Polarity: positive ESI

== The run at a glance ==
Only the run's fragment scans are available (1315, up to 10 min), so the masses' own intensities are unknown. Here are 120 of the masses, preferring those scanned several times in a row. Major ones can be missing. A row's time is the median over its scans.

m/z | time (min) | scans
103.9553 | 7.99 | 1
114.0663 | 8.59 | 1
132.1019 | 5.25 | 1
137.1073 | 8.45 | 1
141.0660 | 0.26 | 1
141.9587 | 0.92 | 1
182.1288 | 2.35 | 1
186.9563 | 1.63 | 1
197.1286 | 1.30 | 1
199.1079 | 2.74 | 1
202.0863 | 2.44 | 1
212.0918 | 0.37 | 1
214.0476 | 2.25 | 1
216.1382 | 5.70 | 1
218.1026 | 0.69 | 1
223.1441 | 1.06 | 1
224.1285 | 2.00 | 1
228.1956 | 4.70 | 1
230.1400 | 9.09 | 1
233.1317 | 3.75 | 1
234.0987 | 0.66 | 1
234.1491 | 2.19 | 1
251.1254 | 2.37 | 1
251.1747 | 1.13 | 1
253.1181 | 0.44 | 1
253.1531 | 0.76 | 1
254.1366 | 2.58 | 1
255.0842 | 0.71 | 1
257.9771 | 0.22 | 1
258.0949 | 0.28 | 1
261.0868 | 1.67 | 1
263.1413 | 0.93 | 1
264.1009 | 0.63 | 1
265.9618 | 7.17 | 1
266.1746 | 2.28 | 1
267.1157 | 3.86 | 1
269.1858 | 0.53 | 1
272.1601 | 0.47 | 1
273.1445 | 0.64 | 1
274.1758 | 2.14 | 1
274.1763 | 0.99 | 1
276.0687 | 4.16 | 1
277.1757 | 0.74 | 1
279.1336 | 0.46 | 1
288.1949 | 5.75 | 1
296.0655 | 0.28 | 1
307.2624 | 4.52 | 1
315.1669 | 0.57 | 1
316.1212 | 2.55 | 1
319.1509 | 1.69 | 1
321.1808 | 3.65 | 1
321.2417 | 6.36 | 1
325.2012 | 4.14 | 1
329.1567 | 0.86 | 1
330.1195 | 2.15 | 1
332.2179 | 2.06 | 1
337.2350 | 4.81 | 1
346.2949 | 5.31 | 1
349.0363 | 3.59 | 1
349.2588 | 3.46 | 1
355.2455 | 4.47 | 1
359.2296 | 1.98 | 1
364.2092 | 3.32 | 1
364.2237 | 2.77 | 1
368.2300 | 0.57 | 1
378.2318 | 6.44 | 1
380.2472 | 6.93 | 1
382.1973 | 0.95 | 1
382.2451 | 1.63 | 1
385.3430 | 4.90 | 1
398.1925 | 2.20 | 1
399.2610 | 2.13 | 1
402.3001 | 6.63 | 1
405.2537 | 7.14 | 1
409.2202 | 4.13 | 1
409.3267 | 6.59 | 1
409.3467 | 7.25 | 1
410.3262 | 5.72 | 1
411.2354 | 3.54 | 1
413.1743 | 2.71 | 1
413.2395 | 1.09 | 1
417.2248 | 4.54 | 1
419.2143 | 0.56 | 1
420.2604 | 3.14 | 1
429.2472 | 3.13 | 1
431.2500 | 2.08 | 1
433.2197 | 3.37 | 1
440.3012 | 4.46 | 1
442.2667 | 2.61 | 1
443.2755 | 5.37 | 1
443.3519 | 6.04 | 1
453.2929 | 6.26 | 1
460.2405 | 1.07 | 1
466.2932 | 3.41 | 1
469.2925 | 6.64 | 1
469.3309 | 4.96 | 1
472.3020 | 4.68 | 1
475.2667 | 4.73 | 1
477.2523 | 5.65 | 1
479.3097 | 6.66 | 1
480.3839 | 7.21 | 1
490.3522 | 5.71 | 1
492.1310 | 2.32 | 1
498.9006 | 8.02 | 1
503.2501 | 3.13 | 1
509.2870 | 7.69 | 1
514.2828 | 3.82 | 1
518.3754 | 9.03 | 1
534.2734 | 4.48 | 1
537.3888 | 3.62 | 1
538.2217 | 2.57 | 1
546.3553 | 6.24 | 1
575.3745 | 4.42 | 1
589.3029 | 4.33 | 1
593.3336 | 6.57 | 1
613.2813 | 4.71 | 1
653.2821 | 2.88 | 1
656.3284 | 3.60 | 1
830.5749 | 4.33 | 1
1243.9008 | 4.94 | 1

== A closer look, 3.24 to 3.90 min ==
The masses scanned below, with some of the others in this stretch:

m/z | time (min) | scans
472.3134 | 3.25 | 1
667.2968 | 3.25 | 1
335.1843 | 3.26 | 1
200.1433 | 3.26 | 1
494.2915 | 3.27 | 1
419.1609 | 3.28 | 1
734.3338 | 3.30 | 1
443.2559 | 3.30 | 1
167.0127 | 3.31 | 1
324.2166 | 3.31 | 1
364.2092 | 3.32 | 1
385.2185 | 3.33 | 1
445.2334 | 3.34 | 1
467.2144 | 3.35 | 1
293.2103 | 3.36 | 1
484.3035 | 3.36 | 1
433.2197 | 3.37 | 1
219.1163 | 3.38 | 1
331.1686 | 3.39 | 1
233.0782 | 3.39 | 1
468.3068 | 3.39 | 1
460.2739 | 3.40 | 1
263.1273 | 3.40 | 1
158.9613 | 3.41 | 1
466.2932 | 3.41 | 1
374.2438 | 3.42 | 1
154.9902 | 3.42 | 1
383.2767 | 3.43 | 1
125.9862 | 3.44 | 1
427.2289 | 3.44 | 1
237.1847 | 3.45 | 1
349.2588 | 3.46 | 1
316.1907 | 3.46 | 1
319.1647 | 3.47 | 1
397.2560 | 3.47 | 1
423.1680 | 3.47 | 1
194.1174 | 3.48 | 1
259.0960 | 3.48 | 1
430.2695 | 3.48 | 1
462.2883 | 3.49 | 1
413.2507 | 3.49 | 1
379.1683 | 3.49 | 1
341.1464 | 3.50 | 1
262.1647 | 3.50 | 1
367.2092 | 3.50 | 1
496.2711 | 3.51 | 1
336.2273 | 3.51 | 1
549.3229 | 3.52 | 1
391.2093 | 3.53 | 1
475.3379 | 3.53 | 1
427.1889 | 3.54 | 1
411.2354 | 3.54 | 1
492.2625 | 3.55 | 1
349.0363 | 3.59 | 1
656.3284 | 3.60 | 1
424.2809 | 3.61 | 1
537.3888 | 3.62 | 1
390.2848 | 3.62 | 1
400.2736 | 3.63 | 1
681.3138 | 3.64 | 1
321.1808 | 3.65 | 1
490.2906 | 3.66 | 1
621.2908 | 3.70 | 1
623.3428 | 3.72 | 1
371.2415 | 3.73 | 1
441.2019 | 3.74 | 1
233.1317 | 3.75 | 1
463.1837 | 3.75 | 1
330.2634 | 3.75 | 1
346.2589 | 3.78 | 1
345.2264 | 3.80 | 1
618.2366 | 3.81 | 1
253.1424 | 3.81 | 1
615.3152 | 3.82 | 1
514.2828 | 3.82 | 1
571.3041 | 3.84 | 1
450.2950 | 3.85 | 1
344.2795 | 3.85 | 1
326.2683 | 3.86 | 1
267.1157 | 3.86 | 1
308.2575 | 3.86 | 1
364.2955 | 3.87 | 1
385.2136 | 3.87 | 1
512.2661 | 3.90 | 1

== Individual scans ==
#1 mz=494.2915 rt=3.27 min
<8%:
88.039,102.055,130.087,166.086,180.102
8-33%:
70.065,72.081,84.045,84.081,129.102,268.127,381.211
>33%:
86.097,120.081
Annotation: Ion formula probably C22H41N5NaO6+. Another ion of the same compound would help confirm this.
Peak formulas, by exact mass: 70.065 C4H8N+; 72.081 C4H10N+; 84.045 C4H6NO+; 84.081 C5H10N+; 86.097 C5H12N+; 88.039 C3H6NO2+; 102.055 C4H8NO2+; 120.081 C8H10N+; 129.102 C6H13N2O+; 130.087 C6H12NO2+; 166.086 C9H12NO2+; 180.102 C10H14NO2+; 381.211 C16H30N4NaO5+

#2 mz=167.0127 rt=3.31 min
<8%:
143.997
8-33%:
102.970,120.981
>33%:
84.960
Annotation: Reads as inorganic or metal-containing ion.

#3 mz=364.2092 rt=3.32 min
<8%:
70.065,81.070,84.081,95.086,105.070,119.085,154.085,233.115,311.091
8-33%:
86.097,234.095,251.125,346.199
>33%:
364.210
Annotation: Ion formula probably C18H31NNaO5+.
Peak formulas, by exact mass: 70.065 C4H8N+; 81.070 C6H9+; 84.081 C5H10N+; 86.097 C5H12N+; 95.086 C7H11+; 105.070 C8H9+; 119.085 C9H11+; 154.085 C6H13NNaO2+; 233.115 C12H18NaO3+; 251.125 C12H20NaO4+; 346.199 C18H29NNaO4+ loss of H2O; 364.210 C18H31NNaO5+ (precursor)

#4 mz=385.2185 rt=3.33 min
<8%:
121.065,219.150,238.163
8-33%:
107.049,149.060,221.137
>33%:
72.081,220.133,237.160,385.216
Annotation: Small ions: 72.081 C4H10N+. No confident formula. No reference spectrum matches.

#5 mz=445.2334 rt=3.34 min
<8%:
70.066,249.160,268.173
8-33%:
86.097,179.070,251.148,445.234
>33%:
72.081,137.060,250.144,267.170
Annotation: [M+H]+ of C24H32N2O6; best candidate, uncertain: JBIR-94, COc1cc(CCC(=O)NCCCCNC(=O)CCc2ccc(O)c(OC)c2)ccc1O. Class: Phenols.
Chance of each structure for C24H32N2O6 [M+H]+: JBIR-94, COc1cc(CCC(=O)NCCCCNC(=O)CCc2ccc(O)c(OC)c2)ccc1O 0.70; something else 0.30
Peak formulas, by exact mass: 70.066 C4H8N+; 72.081 C4H10N+; 86.097 C5H12N+; 137.060 C8H9O2+; 179.070 C10H11O3+; 249.160 C14H21N2O2+; 250.144 C14H20NO3+; 267.170 C14H23N2O3+; 445.234 C24H33N2O6+ (precursor)

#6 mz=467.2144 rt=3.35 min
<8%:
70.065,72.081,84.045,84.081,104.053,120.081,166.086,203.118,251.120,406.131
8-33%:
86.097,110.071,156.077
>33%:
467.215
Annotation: Appears at about the same time as scan 5, and the two masses fit one molecule, C24H32N2O6, as [M+H]+ there and [M+Na]+ here. [M+Na]+ of C24H32N2O6; best candidate, uncertain: JBIR-94, COc1cc(CCC(=O)NCCCCNC(=O)CCc2ccc(O)c(OC)c2)ccc1O. Class: Phenols. Another ion of the same compound would help confirm this.
Peak formulas, by exact mass: 70.065 C4H8N+; 72.081 C4H10N+; 84.045 C4H6NO+; 84.081 C5H10N+; 86.097 C5H12N+; 120.081 C8H10N+; 166.086 C9H12NO2+; 203.118 C12H15N2O+; 467.215 C24H32N2NaO6+ (precursor)

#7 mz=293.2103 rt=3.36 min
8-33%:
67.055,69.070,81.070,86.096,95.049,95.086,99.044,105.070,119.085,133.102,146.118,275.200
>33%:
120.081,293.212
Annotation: Precursor loses H2O to 275.200. Small ions: 133.102 C10H13+, 119.085 C9H11+, 105.070 C8H9+, 95.086 C7H11+, 95.049 C6H7O+, 86.096 C5H12N+, 81.070 C6H9+, 69.070 C5H9+, 67.055 C5H7+. Commonly read as 86.096 (leucine or isoleucine immonium), though other structures fit. No confident formula. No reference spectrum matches.

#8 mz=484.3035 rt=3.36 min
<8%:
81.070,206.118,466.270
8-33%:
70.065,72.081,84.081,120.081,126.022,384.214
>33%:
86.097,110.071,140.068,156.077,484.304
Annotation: Small ions: 120.081 C8H10N+, 86.097 C5H12N+, 84.081 C5H10N+, 81.070 C6H9+, 72.081 C4H10N+, 70.065 C4H8N+. Commonly read as 120.081 (phenylalanine immonium), 86.097 (leucine or isoleucine immonium), 84.081 (lysine or pipecolate immonium), though other structures fit. No confident formula. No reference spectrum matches.

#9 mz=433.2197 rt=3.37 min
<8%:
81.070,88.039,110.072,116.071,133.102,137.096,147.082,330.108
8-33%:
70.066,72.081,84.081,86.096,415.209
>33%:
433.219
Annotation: Precursor loses H2O to 415.209. Small ions: 133.102 C10H13+, 116.071 C5H10NO2+, 88.039 C3H6NO2+, 86.096 C5H12N+, 84.081 C5H10N+, 81.070 C6H9+, 72.081 C4H10N+, 70.066 C4H8N+. Commonly read as 86.096 (leucine or isoleucine immonium), 84.081 (lysine or pipecolate immonium), 70.066 (proline immonium), though other structures fit. No confident formula. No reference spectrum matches.

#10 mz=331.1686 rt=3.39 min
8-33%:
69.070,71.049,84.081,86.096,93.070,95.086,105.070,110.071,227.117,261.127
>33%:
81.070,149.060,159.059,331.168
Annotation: Ion formula probably C15H27N2O4S+.
Peak formulas, by exact mass: 69.070 C5H9+; 71.049 C4H7O+; 81.070 C6H9+; 84.081 C5H10N+; 86.096 C5H12N+; 93.070 C7H9+; 95.086 C7H11+; 105.070 C8H9+; 149.060 C9H9O2+; 159.059 C6H11N2OS+; 227.117 C14H15N2O+; 261.127 C11H21N2O3S+ loss of C4H6O; 331.168 C15H27N2O4S+ (precursor)

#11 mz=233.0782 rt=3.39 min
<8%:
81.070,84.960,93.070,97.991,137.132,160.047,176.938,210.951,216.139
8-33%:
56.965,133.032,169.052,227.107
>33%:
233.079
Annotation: Small ions: 93.070 C7H9+, 81.070 C6H9+. No confident formula. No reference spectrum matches.

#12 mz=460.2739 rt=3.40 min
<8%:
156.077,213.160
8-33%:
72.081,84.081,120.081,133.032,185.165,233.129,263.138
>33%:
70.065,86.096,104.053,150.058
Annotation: Small ions: 120.081 C8H10N+, 86.096 C5H12N+, 84.081 C5H10N+, 72.081 C4H10N+, 70.065 C4H8N+. Commonly read as 120.081 (phenylalanine immonium), 86.096 (leucine or isoleucine immonium), 70.065 (proline immonium), though other structures fit. No confident formula. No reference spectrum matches.

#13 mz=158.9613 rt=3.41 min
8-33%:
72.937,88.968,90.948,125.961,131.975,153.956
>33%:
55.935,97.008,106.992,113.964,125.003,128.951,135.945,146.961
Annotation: Reads as salt cluster ion.

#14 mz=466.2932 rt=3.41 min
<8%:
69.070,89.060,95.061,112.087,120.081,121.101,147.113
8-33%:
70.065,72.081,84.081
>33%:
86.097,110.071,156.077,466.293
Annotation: Ion formula probably C24H40N3O6+.
Peak formulas, by exact mass: 69.070 C5H9+; 70.065 C4H8N+; 72.081 C4H10N+; 84.081 C5H10N+; 86.097 C5H12N+; 95.061 C5H7N2+; 110.071 C5H8N3+; 112.087 C5H10N3+; 120.081 C8H10N+; 121.101 C9H13+; 147.113 C6H15N2O2+; 156.077 C6H10N3O2+; 466.293 C24H40N3O6+ (precursor)

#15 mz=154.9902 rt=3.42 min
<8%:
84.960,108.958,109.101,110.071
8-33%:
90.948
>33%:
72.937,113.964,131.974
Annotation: Reads as inorganic or metal-containing ion.

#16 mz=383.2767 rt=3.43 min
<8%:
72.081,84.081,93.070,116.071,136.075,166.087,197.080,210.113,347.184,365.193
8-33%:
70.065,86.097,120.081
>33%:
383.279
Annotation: Small ions: 120.081 C8H10N+, 116.071 C5H10NO2+, 93.070 C7H9+, 86.097 C5H12N+, 84.081 C5H10N+, 72.081 C4H10N+, 70.065 C4H8N+. Commonly read as 120.081 (phenylalanine immonium), 86.097 (leucine or isoleucine immonium), 84.081 (lysine or pipecolate immonium), though other structures fit. No confident formula. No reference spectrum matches.

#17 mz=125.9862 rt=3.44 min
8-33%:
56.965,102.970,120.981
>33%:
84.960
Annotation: Probably not a sample metabolite as such: calcium adduct ion, CaC3H4NO2+.

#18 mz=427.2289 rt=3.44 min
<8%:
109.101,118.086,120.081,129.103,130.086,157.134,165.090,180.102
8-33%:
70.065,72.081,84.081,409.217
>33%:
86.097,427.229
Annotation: Precursor loses H2O to 409.217. Ranked ion formulas (unconfirmed): C17H35N2O10+ 0.50. The first would be C17H34N2O10 as [M+H]+. Assuming C17H35N2O10+: assigned ions: 409.217 C17H33N2O9+, 180.102 C10H14NO2+, 165.090 C10H13O2+, 157.134 C8H17N2O+, 130.086 C6H12NO2+, 129.103 C6H13N2O+, 120.081 C8H10N+, 118.086 C5H12NO2+, 109.101 C8H13+, 86.097 C5H12N+, 84.081 C5H10N+, 72.081 C4H10N+, 70.065 C4H8N+. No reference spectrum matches.

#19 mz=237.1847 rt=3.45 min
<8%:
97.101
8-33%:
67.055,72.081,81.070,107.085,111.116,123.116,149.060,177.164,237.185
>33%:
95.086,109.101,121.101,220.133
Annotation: Likely formula C15H24O2 ([M+H]+, ion C15H25O2+).
Peak formulas, by exact mass: 67.055 C5H7+; 81.070 C6H9+; 95.086 C7H11+; 97.101 C7H13+; 107.085 C8H11+; 109.101 C8H13+; 111.116 C8H15+; 121.101 C9H13+; 123.116 C9H15+; 177.164 C13H21+ loss of C2H4O2; 237.185 C15H25O2+ (precursor)

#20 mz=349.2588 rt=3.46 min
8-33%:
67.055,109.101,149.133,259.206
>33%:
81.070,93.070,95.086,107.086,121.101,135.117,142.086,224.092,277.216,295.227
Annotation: Precursor loses 3 H2O to 295.227. Small ions: 149.133 C11H17+, 135.117 C10H15+, 121.101 C9H13+, 109.101 C8H13+, 107.086 C8H11+, 95.086 C7H11+, 93.070 C7H9+, 81.070 C6H9+, 67.055 C5H7+. No confident formula. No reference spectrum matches.

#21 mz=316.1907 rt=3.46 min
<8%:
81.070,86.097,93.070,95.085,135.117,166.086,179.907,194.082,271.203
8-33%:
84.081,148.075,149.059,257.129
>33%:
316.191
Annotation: Likely formula C19H25NO3 ([M+H]+, ion C19H26NO3+).
Peak formulas, by exact mass: 81.070 C6H9+; 84.081 C5H10N+; 86.097 C5H12N+; 93.070 C7H9+; 95.085 C7H11+; 135.117 C10H15+; 148.075 C9H10NO+; 149.059 C9H9O2+; 166.086 C9H12NO2+; 194.082 C10H12NO3+; 316.191 C19H26NO3+ (precursor)

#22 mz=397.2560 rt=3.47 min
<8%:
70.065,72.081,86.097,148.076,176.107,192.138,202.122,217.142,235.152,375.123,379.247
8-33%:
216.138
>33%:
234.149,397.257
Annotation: Small ions: 86.097 C5H12N+, 72.081 C4H10N+, 70.065 C4H8N+. No confident formula. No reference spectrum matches.

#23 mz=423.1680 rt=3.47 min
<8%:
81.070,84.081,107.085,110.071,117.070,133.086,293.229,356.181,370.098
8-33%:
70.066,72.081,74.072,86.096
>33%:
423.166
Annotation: Ion formula probably C22H28KN2O4+. Another ion of the same compound would help confirm this.
Peak formulas, by exact mass: 70.066 C4H8N+; 72.081 C4H10N+; 81.070 C6H9+; 84.081 C5H10N+; 86.096 C5H12N+; 107.085 C8H11+; 117.070 C9H9+; 423.166 C22H28KN2O4+ (precursor)

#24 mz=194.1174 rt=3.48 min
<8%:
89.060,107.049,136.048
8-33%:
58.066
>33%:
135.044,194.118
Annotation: [M]+ of C11H16NO2; best candidate, uncertain: (4-carboxyphenyl)methyl-trimethylazanium, C[N+](C)(C)Cc1ccc(C(=O)O)cc1.
Chance of each structure for C11H16NO2 [M]+: (4-carboxyphenyl)methyl-trimethylazanium, C[N+](C)(C)Cc1ccc(C(=O)O)cc1 0.58; (3-carboxyphenyl)methyl-trimethylazanium, C[N+](C)(C)Cc1cccc(C(=O)O)c1 0.06; something else 0.36
Peak formulas, by exact mass: 58.066 C3H8N+; 107.049 C7H7O+ loss of C4H9NO; 135.044 C8H7O2+ loss of C3H9N; 194.118 C11H16NO2+ (precursor)

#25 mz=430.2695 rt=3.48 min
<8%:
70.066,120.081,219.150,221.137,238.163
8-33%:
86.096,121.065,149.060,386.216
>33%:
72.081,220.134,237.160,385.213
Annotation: Precursor loses C2H7N to 385.213. Small ions: 120.081 C8H10N+, 86.096 C5H12N+, 72.081 C4H10N+, 70.066 C4H8N+. Commonly read as 86.096 (leucine or isoleucine immonium), though other structures fit. Ranked ion formulas (unconfirmed): C24H36N3O4+ 0.19. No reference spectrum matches.

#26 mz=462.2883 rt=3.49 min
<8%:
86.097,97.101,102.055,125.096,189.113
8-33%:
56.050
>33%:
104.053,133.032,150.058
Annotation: Ion formula probably C23H44NO6S+.
Peak formulas, by exact mass: 56.050 C3H6N+; 86.097 C5H12N+; 97.101 C7H13+; 102.055 C4H8NO2+; 104.053 C4H10NS+; 125.096 C8H13O+; 133.032 C5H9O2S+; 150.058 C5H12NO2S+; 189.113 C9H17O4+

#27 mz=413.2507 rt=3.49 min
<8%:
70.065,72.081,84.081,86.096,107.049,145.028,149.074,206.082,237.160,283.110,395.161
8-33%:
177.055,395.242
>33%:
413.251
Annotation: Precursor loses H2O to 395.242. Small ions: 86.096 C5H12N+, 84.081 C5H10N+, 72.081 C4H10N+, 70.065 C4H8N+. Commonly read as 86.096 (leucine or isoleucine immonium), 84.081 (lysine or pipecolate immonium), 70.065 (proline immonium), though other structures fit. No confident formula. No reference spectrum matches.

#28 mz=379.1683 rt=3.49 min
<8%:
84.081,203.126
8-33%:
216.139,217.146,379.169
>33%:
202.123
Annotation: Ranked ion formulas (unconfirmed): C19H27N2O4S+ 0.28. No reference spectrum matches.

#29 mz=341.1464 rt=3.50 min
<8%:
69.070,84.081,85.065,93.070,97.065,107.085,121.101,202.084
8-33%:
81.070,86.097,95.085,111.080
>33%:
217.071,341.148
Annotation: Ion formula probably C17H22N2NaO4+. Another ion of the same compound would help confirm this.
Peak formulas, by exact mass: 69.070 C5H9+; 81.070 C6H9+; 84.081 C5H10N+; 85.065 C5H9O+; 86.097 C5H12N+; 93.070 C7H9+; 95.085 C7H11+; 97.065 C6H9O+; 107.085 C8H11+; 111.080 C7H11O+; 121.101 C9H13+; 202.084 C10H13NNaO2+; 217.071 C10H12NNaO3+•; 341.148 C17H22N2NaO4+ (precursor)

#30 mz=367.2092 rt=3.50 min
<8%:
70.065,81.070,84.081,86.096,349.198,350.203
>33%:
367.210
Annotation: Precursor loses H2O to 349.198. Small ions: 86.096 C5H12N+, 84.081 C5H10N+, 81.070 C6H9+, 70.065 C4H8N+. Commonly read as 86.096 (leucine or isoleucine immonium), 84.081 (lysine or pipecolate immonium), 70.065 (proline immonium), though other structures fit. No confident formula. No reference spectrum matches.

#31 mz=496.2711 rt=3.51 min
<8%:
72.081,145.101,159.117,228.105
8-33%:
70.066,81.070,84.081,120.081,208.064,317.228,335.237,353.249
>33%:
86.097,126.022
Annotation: Likely formula C26H41NO6S ([M+H]+, ion C26H42NO6S+). Class: Steroids and steroid derivatives.
Peak formulas, by exact mass: 70.066 C4H8N+; 72.081 C4H10N+; 81.070 C6H9+; 84.081 C5H10N+; 86.097 C5H12N+; 120.081 C8H10N+; 126.022 C2H8NO3S+; 145.101 C11H13+; 159.117 C12H15+; 208.064 C7H14NO4S+; 228.105 C11H18NO2S+; 317.228 C24H29+; 335.237 C24H31O+; 353.249 C24H33O2+

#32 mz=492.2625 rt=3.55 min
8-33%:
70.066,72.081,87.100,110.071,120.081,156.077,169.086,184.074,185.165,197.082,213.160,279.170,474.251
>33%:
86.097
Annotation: Ion formula probably C23H42NO8S+. Another ion of the same compound would help confirm this.
Peak formulas, by exact mass: 70.066 C4H8N+; 72.081 C4H10N+; 86.097 C5H12N+; 120.081 C8H10N+; 169.086 C9H13O3+; 197.082 C10H13O4+; 474.251 C23H40NO7S+ loss of H2O

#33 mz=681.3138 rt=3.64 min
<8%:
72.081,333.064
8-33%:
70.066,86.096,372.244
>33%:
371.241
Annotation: Small ions: 86.096 C5H12N+, 72.081 C4H10N+, 70.066 C4H8N+. Commonly read as 86.096 (leucine or isoleucine immonium), though other structures fit. No confident formula. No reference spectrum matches.

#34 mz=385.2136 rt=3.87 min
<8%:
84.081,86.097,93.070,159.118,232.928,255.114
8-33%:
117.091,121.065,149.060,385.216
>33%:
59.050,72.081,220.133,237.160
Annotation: Small ions: 159.118 C12H15+, 93.070 C7H9+, 86.097 C5H12N+, 84.081 C5H10N+, 72.081 C4H10N+, 59.050 C3H7O+. Ranked ion formulas (unconfirmed): C22H29N2O4+ 0.11. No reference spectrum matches.

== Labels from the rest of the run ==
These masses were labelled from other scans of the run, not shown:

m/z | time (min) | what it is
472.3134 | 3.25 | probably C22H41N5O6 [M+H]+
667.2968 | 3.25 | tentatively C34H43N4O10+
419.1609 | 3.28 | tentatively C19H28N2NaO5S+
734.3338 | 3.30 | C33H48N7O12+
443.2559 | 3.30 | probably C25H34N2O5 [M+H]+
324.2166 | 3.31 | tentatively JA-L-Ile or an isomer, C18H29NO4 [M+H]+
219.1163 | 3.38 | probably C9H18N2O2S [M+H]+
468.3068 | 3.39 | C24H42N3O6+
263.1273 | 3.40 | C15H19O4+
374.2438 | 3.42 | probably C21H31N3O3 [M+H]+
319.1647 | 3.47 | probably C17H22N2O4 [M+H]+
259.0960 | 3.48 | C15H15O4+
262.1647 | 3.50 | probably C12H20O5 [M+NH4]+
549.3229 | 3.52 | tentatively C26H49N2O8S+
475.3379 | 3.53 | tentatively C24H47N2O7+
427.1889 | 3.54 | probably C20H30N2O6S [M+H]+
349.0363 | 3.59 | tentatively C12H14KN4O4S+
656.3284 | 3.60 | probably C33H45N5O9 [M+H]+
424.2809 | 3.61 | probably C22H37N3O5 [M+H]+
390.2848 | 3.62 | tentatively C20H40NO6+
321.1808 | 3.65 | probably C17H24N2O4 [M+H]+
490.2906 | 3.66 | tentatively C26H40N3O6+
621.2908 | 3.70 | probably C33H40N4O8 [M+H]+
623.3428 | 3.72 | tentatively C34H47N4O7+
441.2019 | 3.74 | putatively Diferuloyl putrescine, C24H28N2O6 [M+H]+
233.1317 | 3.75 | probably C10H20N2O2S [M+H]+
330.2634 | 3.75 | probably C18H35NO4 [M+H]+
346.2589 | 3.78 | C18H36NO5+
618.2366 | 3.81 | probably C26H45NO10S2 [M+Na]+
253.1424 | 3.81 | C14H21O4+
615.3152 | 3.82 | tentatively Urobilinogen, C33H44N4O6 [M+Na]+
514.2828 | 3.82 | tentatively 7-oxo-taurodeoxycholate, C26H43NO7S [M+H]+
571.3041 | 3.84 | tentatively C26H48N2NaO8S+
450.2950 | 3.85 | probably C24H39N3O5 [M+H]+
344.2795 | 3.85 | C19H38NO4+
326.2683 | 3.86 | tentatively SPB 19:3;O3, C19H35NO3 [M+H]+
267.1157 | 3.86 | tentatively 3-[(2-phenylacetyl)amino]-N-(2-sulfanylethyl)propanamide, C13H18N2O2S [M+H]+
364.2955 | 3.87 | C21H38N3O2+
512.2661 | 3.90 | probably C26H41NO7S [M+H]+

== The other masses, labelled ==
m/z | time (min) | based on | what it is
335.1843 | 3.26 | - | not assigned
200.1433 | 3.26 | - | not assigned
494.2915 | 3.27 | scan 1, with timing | probably [M+Na]+ of the molecule that gives 472.3134 (C22H41N5O6)
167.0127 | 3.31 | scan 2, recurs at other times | probably an inorganic or metal-containing ion (perhaps background, or a peak's tail)
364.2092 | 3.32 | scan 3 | tentatively C18H31NNaO5+
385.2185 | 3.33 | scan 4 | not assigned
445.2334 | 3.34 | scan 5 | tentatively JBIR-94, C24H32N2O6 [M+H]+
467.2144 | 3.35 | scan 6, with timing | probably [M+Na]+ of the molecule that gives 445.2334 (tentatively JBIR-94)
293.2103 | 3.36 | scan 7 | not assigned
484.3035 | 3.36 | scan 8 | not assigned
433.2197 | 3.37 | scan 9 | not assigned
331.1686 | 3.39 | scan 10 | tentatively C15H27N2O4S+
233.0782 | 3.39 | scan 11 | not assigned
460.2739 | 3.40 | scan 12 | not assigned
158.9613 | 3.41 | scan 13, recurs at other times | probably a salt cluster ion (perhaps background, or a peak's tail)
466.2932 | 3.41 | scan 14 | tentatively C24H40N3O6+
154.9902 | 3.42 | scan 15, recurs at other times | probably an inorganic or metal-containing ion (perhaps background, or a peak's tail)
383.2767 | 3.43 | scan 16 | not assigned
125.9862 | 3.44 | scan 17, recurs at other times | probably a calcium adduct ion (perhaps background, or a peak's tail)
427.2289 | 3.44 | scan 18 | not assigned
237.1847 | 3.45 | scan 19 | probably C15H24O2 [M+H]+
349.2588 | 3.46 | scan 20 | not assigned
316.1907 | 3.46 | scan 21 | probably C19H25NO3 [M+H]+
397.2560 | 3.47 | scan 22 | not assigned
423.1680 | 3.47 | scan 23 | tentatively C22H28KN2O4+
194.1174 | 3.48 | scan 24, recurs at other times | tentatively (4-carboxyphenyl)methyl-trimethylazanium, C11H16NO2 [M]+, usually a lab contaminant (perhaps background, or a peak's tail)
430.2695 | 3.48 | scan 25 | not assigned
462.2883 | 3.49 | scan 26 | tentatively C23H44NO6S+
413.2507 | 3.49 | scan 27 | not assigned
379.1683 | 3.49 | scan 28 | not assigned
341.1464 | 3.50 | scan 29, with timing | probably [M+Na]+ of the molecule that gives 319.1647 (C17H22N2O4)
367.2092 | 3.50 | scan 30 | not assigned
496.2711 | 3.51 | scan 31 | probably C26H41NO6S [M+H]+
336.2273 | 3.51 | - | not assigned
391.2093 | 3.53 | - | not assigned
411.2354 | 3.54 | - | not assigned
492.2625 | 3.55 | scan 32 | tentatively C23H42NO8S+
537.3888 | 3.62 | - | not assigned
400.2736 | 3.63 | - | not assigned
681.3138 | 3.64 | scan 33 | not assigned
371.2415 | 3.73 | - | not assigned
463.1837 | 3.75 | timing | probably [M+Na]+ of the molecule that gives 441.2019 (putatively Diferuloyl putrescine)
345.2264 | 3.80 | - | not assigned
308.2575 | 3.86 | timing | probably [M+H-H2O]+ of the molecule that gives 326.2683 (tentatively SPB 19:3;O3)
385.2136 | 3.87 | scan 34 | not assigned

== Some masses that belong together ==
- At 3.25 min, 2 masses probably come from one molecule, C22H41N5O6: 472.3134 [M+H]+ and 494.2915 [M+Na]+.
- At 3.34 min, 2 masses probably come from one molecule, tentatively JBIR-94 (C24H32N2O6): 445.2334 [M+H]+ and 467.2144 [M+Na]+.
- At 3.47 min, 2 masses probably come from one molecule, C17H22N2O4: 319.1647 [M+H]+ and 341.1464 [M+Na]+.
- At 3.74 min, 2 masses probably come from one molecule, putatively Diferuloyl putrescine (C24H28N2O6): 441.2019 [M+H]+ and 463.1837 [M+Na]+.
- At 3.86 min, 2 masses probably come from one molecule, tentatively SPB 19:3;O3 (C19H35NO3): 326.2683 [M+H]+ and 308.2575 [M+H-H2O]+.